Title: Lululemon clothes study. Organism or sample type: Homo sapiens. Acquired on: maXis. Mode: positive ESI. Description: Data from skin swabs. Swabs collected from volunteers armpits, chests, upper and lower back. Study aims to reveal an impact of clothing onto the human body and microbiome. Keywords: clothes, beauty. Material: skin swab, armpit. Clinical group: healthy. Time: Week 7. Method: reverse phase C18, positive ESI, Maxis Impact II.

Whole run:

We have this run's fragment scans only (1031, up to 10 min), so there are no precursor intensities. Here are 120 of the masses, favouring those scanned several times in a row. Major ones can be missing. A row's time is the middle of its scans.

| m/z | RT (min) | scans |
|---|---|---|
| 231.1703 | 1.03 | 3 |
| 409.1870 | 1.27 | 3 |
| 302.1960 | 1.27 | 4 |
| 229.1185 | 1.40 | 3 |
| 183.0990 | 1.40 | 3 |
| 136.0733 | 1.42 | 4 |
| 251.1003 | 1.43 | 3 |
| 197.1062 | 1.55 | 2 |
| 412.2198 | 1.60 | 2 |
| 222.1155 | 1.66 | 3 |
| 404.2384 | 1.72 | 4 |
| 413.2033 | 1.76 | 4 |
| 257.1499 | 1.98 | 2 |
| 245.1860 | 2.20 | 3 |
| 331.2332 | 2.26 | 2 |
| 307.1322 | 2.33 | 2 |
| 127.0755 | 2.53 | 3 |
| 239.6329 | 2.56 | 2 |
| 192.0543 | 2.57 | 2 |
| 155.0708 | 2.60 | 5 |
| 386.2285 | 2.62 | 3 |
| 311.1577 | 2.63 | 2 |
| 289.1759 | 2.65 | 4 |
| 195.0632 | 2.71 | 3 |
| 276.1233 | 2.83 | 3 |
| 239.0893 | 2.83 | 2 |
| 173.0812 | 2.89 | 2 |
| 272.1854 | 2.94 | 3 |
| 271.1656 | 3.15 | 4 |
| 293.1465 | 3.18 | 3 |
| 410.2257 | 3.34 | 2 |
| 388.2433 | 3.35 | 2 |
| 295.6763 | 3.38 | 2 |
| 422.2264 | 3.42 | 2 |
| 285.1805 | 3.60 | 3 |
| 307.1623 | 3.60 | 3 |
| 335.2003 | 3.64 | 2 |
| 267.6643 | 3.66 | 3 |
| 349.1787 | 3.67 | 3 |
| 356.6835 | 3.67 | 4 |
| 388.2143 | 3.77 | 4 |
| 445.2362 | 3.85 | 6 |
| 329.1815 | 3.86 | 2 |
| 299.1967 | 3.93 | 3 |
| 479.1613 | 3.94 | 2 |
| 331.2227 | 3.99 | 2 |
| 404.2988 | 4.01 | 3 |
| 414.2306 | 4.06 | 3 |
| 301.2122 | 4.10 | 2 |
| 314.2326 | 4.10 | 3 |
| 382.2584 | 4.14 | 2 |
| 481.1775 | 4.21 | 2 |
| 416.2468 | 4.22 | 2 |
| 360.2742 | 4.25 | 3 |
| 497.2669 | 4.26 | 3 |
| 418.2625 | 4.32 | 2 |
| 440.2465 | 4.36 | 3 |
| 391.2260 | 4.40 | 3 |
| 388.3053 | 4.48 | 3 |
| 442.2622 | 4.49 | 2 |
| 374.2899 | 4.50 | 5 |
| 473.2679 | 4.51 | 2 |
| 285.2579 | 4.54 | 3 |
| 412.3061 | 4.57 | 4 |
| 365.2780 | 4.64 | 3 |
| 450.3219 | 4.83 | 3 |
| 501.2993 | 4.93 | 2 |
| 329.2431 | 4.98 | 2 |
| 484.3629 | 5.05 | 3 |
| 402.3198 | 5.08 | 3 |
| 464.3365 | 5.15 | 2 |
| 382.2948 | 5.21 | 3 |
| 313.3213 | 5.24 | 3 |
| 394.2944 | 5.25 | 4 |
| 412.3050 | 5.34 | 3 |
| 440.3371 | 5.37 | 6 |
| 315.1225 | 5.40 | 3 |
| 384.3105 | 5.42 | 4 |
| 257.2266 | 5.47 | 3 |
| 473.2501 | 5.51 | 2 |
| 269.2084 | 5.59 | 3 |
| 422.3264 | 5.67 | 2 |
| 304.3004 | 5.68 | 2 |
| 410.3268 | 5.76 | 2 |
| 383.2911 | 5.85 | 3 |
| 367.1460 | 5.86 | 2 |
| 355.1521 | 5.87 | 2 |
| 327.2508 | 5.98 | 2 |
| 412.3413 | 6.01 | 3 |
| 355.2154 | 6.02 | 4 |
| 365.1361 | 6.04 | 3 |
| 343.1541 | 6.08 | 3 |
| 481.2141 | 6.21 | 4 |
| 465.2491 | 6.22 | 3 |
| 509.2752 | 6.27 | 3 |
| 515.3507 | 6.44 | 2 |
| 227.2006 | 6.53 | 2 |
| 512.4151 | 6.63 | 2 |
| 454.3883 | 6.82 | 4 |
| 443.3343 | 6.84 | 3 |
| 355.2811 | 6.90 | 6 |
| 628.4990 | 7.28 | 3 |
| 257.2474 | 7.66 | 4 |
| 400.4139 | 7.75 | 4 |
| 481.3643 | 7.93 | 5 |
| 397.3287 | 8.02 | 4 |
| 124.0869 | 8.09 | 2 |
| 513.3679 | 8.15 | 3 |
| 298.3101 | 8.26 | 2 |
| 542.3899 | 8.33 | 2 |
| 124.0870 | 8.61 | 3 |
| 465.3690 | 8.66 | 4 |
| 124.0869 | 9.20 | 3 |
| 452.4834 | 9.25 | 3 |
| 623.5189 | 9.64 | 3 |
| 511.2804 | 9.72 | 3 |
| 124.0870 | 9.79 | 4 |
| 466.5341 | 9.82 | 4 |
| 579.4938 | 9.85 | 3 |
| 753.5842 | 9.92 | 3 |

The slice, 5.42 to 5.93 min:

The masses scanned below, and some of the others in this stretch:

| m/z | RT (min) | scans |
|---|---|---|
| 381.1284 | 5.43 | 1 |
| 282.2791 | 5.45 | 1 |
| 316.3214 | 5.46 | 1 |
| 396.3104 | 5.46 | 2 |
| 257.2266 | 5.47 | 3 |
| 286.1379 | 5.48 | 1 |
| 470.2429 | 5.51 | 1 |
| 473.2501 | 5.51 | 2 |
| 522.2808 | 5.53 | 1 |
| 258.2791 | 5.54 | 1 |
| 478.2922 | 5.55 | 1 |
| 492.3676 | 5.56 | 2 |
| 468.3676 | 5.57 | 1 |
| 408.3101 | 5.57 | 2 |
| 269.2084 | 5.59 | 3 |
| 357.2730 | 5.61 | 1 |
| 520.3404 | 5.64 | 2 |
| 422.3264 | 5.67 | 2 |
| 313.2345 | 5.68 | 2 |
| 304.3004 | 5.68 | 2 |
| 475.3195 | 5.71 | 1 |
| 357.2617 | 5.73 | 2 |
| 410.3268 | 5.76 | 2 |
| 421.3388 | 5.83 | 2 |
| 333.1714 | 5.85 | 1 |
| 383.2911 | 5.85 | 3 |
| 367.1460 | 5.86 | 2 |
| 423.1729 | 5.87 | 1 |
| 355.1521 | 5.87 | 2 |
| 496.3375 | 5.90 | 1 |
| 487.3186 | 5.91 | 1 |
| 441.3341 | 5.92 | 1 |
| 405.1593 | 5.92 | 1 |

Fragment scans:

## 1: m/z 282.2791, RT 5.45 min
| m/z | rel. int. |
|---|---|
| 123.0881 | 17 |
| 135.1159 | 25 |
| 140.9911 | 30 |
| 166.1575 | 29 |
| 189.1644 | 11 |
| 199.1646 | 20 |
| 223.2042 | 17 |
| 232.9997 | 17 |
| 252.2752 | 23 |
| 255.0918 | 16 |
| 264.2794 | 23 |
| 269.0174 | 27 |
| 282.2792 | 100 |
Losses from the precursor: C3H9N to 223.2042. Ion formula probably C18H36NO+. This scan alone may not settle the call.

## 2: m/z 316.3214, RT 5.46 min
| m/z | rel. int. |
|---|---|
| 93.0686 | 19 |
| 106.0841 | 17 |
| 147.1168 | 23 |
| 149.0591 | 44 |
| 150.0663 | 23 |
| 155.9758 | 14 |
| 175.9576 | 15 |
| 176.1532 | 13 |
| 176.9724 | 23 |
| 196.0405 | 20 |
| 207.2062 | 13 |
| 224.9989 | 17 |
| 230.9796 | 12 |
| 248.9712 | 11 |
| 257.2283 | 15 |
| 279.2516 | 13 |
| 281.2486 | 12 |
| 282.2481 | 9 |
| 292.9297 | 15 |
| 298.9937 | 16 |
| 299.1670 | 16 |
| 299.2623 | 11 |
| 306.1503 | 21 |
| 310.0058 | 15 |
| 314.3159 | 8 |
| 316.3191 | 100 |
Ion formula probably C19H42NO2+. This scan alone may not settle the call. Much of the strong signal is not assigned to this ion.

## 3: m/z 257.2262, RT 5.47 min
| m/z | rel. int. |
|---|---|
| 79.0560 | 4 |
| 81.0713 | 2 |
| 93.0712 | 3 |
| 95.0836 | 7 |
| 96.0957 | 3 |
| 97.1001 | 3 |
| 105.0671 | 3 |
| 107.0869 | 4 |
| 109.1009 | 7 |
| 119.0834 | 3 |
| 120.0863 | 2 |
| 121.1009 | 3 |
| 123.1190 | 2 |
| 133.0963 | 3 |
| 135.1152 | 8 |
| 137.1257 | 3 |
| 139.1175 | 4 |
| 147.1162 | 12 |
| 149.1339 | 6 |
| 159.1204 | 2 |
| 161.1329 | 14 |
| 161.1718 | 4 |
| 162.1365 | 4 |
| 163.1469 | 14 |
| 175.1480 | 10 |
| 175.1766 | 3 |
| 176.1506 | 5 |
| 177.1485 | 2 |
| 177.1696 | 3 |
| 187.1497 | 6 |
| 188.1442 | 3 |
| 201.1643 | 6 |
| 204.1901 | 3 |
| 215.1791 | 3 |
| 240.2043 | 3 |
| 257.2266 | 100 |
Losses from the precursor: C3H6 to 215.1791, C4H8 to 201.1643. Assigned product ions: 163.1469 C12H19+, 161.1329 C12H17+. Ion formula probably C19H29+. Estimated probability 0.81.

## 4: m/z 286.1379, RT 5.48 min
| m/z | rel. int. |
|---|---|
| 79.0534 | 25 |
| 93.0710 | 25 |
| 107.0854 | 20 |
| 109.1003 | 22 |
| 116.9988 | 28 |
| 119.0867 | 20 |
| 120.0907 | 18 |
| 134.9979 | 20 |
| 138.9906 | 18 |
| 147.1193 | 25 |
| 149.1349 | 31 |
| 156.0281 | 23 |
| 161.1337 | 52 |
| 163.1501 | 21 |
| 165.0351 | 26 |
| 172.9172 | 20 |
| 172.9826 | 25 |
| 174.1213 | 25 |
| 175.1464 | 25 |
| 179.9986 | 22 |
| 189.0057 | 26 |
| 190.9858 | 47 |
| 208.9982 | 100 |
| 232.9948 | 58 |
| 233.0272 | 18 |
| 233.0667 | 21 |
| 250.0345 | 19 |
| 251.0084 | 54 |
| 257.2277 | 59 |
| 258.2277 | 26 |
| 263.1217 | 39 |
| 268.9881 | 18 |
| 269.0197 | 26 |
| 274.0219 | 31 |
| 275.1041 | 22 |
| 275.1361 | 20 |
Fragments with one fitting formula: 93.0710 C7H9+. Formula: undetermined. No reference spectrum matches.

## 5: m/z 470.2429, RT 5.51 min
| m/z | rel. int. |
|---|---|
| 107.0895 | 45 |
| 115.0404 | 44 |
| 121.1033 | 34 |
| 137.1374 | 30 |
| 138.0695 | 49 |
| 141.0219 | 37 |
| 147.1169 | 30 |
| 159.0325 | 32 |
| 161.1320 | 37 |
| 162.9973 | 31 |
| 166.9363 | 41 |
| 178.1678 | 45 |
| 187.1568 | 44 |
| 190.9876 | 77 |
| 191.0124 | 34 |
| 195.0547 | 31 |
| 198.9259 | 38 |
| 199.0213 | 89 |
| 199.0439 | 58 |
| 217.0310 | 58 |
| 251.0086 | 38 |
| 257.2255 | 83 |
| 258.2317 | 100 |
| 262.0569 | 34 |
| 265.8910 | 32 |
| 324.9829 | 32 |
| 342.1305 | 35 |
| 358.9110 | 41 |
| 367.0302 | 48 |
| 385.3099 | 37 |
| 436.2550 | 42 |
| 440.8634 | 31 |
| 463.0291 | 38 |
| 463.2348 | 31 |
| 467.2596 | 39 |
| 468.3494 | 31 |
Losses from the precursor: H2S to 436.2550. Formula: undetermined. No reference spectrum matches.

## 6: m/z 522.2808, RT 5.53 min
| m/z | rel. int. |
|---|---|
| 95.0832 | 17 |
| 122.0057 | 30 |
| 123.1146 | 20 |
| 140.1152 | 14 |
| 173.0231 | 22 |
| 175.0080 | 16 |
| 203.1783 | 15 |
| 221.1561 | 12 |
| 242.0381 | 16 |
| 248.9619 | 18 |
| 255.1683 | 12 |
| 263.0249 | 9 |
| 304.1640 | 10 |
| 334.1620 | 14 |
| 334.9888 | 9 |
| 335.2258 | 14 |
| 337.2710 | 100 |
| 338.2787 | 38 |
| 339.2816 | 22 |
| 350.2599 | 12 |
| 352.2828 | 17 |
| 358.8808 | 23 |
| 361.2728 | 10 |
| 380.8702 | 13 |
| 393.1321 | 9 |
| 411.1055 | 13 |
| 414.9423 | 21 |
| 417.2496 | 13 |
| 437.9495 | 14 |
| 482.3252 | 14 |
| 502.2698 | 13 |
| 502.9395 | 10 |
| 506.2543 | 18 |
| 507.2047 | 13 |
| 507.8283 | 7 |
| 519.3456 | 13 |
Assigned product ions: 338.2787 C17H41NO3P+, 337.2710 C21H37O3+. A weak lead: LPS 18:2, C24H44NO9P, [M+H]+. Estimated probability 0.52.

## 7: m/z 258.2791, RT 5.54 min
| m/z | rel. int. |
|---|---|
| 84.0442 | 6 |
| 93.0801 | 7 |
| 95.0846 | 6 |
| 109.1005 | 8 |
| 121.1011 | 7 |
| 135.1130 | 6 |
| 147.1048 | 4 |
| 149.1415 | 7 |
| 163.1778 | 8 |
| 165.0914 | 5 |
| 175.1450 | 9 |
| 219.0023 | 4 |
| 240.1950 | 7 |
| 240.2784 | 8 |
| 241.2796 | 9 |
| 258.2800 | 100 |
Ion formula probably C16H36NO+. This scan alone may not settle the call.

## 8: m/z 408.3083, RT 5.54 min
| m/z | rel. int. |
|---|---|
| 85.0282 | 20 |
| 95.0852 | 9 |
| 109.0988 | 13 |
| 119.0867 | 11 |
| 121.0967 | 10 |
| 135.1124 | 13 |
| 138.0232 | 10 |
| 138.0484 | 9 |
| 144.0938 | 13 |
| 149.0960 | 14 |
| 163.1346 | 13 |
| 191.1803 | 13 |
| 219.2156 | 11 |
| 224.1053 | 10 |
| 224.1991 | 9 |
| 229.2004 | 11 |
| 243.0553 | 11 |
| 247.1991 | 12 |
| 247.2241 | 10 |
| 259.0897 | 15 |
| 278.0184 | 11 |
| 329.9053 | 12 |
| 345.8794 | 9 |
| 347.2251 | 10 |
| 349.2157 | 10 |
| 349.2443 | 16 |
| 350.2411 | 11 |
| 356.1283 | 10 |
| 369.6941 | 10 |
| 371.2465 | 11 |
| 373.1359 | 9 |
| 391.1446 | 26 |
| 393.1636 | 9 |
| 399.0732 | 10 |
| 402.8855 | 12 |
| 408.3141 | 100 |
Ion formula probably C24H42NO4+. This scan alone may not settle the call. Much of the strong signal is not assigned to this ion.

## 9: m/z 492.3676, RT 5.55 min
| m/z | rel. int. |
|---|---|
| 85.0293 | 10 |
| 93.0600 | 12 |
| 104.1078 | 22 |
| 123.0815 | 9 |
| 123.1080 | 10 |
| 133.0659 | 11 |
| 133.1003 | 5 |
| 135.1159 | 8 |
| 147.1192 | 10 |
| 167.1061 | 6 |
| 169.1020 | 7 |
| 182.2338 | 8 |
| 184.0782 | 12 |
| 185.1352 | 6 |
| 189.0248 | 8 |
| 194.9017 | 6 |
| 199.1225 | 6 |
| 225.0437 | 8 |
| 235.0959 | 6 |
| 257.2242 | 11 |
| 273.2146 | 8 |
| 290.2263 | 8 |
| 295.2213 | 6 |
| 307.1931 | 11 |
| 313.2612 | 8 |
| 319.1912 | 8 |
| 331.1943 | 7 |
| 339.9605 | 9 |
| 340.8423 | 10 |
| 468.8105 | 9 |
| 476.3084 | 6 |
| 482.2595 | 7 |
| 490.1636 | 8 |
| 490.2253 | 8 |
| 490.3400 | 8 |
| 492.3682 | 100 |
Fragments with one fitting formula: 104.1078 C5H14NO+, 85.0293 C4H5O2+. Possible markers: 104.1078 (choline). Formula: undetermined. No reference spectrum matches.

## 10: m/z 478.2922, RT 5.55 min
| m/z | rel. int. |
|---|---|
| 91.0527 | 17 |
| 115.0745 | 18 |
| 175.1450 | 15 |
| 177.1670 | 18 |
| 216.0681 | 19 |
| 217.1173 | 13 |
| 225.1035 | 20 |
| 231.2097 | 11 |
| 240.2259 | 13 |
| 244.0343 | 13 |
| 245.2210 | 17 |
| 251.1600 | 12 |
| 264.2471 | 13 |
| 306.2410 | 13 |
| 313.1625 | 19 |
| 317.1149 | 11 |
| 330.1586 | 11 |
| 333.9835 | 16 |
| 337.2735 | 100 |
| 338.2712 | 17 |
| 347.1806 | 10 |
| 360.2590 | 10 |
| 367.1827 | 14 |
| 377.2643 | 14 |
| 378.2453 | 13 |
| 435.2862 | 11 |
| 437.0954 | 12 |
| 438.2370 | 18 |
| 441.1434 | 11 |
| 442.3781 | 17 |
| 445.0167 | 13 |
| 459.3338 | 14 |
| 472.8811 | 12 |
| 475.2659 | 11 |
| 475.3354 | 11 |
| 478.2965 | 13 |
Peaks explained: 338.2712 C20H36NO3+, 337.2735 C21H37O3+, 244.0343 C9H11NO5P+, 216.0681 C12H10NO3+, 115.0745 C6H11O2+, 91.0527 C7H7+. Fragments are those of a lysophosphatidylethanolamine. Mass fits LPE 18:2, C23H44NO7P, as [M+H]+. The chain is known only by its carbons and double bonds.

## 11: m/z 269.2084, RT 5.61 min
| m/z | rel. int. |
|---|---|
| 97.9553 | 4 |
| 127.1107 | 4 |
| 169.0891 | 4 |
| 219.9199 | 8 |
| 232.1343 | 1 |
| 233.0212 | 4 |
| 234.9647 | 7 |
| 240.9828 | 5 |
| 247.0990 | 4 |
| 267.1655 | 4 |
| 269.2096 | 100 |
Ion formula probably C16H29O3+. This scan alone may not settle the call.

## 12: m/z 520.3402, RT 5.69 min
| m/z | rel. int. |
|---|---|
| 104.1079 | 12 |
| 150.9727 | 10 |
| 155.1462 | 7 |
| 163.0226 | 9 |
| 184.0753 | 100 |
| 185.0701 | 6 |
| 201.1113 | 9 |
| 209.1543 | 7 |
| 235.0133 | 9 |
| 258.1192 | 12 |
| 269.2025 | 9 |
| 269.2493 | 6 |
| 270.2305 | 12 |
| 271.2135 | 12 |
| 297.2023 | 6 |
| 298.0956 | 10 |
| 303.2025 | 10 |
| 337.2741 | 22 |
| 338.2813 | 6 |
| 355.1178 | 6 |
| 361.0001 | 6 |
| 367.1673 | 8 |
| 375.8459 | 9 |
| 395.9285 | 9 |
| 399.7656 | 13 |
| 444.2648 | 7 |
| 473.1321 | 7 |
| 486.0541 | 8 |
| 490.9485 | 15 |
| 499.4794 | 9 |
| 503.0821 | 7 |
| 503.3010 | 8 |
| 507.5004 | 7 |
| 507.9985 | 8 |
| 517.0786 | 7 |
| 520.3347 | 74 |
Assigned ions: 337.2741 C21H37O3+, 209.1543 C13H21O2+, 201.1113 C10H17O4+, 104.1079 C5H14NO+. Lipid: LPC 18:2 (C26H50NO7P, [M+H]+).

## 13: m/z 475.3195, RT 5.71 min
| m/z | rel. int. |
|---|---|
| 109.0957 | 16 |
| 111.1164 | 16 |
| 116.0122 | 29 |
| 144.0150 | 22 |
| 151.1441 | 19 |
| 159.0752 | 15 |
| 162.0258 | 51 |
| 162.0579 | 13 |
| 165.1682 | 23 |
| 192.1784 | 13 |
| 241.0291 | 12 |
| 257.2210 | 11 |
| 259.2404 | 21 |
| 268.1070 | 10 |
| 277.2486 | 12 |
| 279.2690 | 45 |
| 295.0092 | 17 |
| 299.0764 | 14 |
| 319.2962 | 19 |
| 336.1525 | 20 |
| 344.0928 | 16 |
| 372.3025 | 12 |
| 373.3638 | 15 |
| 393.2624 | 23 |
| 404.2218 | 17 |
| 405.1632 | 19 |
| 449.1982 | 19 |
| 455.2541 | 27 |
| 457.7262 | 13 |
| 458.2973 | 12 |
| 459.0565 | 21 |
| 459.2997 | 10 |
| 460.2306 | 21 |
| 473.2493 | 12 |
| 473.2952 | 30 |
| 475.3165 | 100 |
Losses from the precursor: NH3 to 458.2973. Fragments with one fitting formula: 111.1164 C8H15+. Formula: undetermined. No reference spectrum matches.

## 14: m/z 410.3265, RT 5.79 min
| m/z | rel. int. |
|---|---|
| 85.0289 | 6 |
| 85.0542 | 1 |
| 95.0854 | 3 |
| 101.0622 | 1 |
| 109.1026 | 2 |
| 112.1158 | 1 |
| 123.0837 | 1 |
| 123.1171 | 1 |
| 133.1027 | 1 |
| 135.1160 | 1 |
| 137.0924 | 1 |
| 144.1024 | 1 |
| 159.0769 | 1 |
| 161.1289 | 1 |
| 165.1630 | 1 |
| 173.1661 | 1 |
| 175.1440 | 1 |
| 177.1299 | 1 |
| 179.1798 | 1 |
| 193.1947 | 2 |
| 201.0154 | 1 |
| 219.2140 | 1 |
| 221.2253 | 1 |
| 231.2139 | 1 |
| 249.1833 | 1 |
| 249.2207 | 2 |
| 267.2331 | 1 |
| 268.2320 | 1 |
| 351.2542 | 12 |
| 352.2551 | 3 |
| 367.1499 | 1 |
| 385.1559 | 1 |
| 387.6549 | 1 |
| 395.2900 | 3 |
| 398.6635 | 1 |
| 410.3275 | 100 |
Fragment formulas: 351.2542 C21H35O4+, 249.2207 C17H29O+, 193.1947 C14H25+, 109.1026 C8H13+, 95.0854 C7H11+, 85.0289 C4H5O2+. Fragments are those of a acylcarnitine. Mass fits CAR 17:2, C24H43NO4, as [M+H]+.

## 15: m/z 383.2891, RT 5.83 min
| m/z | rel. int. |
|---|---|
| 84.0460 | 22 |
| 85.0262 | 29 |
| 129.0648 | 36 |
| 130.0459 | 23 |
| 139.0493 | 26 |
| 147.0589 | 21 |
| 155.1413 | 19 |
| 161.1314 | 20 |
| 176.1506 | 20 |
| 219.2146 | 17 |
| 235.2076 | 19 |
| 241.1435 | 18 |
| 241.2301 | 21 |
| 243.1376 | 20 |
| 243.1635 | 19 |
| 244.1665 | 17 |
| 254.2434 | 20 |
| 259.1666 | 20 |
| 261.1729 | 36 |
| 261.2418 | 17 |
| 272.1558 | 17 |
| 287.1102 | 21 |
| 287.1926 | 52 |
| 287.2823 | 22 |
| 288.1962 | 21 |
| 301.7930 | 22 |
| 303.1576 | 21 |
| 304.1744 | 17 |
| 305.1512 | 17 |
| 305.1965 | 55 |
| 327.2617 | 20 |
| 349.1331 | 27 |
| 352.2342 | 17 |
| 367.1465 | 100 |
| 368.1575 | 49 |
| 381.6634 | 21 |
Composition C21H39N2O4+; not identified further. This scan alone may not settle the call. Much of the strong signal is not assigned to this ion.

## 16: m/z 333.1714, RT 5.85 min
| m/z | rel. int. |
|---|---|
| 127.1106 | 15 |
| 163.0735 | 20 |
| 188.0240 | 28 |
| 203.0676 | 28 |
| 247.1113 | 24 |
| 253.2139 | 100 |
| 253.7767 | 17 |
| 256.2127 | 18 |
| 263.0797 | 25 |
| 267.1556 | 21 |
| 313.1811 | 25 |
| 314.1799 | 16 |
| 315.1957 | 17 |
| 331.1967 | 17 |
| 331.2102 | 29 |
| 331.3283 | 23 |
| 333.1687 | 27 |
Losses from the precursor: SO3 to 253.2139. Ion formula probably C14H30NaO5S+. This scan alone may not settle the call.

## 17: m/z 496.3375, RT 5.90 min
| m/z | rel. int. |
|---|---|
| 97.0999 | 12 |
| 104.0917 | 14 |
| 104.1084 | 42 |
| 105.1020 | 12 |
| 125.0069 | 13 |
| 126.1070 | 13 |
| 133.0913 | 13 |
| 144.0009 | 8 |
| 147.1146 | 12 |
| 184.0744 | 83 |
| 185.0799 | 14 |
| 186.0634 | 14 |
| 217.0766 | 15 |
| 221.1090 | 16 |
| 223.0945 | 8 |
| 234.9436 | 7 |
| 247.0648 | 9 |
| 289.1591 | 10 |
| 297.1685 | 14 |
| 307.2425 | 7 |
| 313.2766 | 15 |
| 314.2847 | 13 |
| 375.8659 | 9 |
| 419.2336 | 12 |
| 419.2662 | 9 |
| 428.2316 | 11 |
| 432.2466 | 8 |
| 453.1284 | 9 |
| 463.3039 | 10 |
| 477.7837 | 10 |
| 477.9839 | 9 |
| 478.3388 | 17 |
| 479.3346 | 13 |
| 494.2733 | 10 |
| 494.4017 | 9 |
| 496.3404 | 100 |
Assigned ions: 314.2847 C22H36N+, 307.2425 C16H36O3P+, 223.0945 C12H15O4+, 104.1084 C5H14NO+, 97.0999 C7H13+. Level 3: LPC 16:0 | C24H50NO7P | [M+H]+. Branching and the place of the chain on the backbone are not determined.

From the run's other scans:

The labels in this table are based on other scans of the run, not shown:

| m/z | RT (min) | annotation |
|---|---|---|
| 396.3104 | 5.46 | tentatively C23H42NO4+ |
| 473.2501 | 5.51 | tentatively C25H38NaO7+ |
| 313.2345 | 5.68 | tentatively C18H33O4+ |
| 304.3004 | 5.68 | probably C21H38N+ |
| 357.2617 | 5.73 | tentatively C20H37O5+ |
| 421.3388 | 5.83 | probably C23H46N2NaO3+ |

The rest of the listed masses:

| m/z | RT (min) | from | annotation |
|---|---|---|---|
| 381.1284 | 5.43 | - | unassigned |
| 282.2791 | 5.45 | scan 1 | tentatively C18H36NO+ |
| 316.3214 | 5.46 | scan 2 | tentatively C19H42NO2+ (the spectrum may be mixed) |
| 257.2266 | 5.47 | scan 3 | tentatively C19H29+ |
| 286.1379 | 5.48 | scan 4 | unassigned |
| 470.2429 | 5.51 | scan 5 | unassigned |
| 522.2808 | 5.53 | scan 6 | tentatively LPS 18:2, C24H44NO9P [M+H]+ |
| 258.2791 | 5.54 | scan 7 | tentatively C16H36NO+ |
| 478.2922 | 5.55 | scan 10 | LPE 18:2, C23H44NO7P [M+H]+ |
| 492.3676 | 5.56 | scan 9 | unassigned |
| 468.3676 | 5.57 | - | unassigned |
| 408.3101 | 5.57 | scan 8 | tentatively C24H42NO4+ (the spectrum may be mixed) |
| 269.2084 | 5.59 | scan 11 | tentatively C16H29O3+ |
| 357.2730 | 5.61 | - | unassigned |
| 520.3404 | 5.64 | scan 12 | LPC 18:2, C26H50NO7P [M+H]+ |
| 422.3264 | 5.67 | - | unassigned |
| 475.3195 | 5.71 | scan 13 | unassigned |
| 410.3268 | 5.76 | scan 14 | CAR 17:2, C24H43NO4 [M+H]+ |
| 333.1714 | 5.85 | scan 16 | tentatively C14H30NaO5S+, in a PEG-type series, so probably a contaminant |
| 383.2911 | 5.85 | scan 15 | probably C21H39N2O4+ (the spectrum may be mixed) |
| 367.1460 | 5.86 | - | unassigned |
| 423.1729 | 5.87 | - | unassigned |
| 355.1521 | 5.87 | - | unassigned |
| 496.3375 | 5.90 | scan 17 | LPC 16:0, C24H50NO7P [M+H]+ |
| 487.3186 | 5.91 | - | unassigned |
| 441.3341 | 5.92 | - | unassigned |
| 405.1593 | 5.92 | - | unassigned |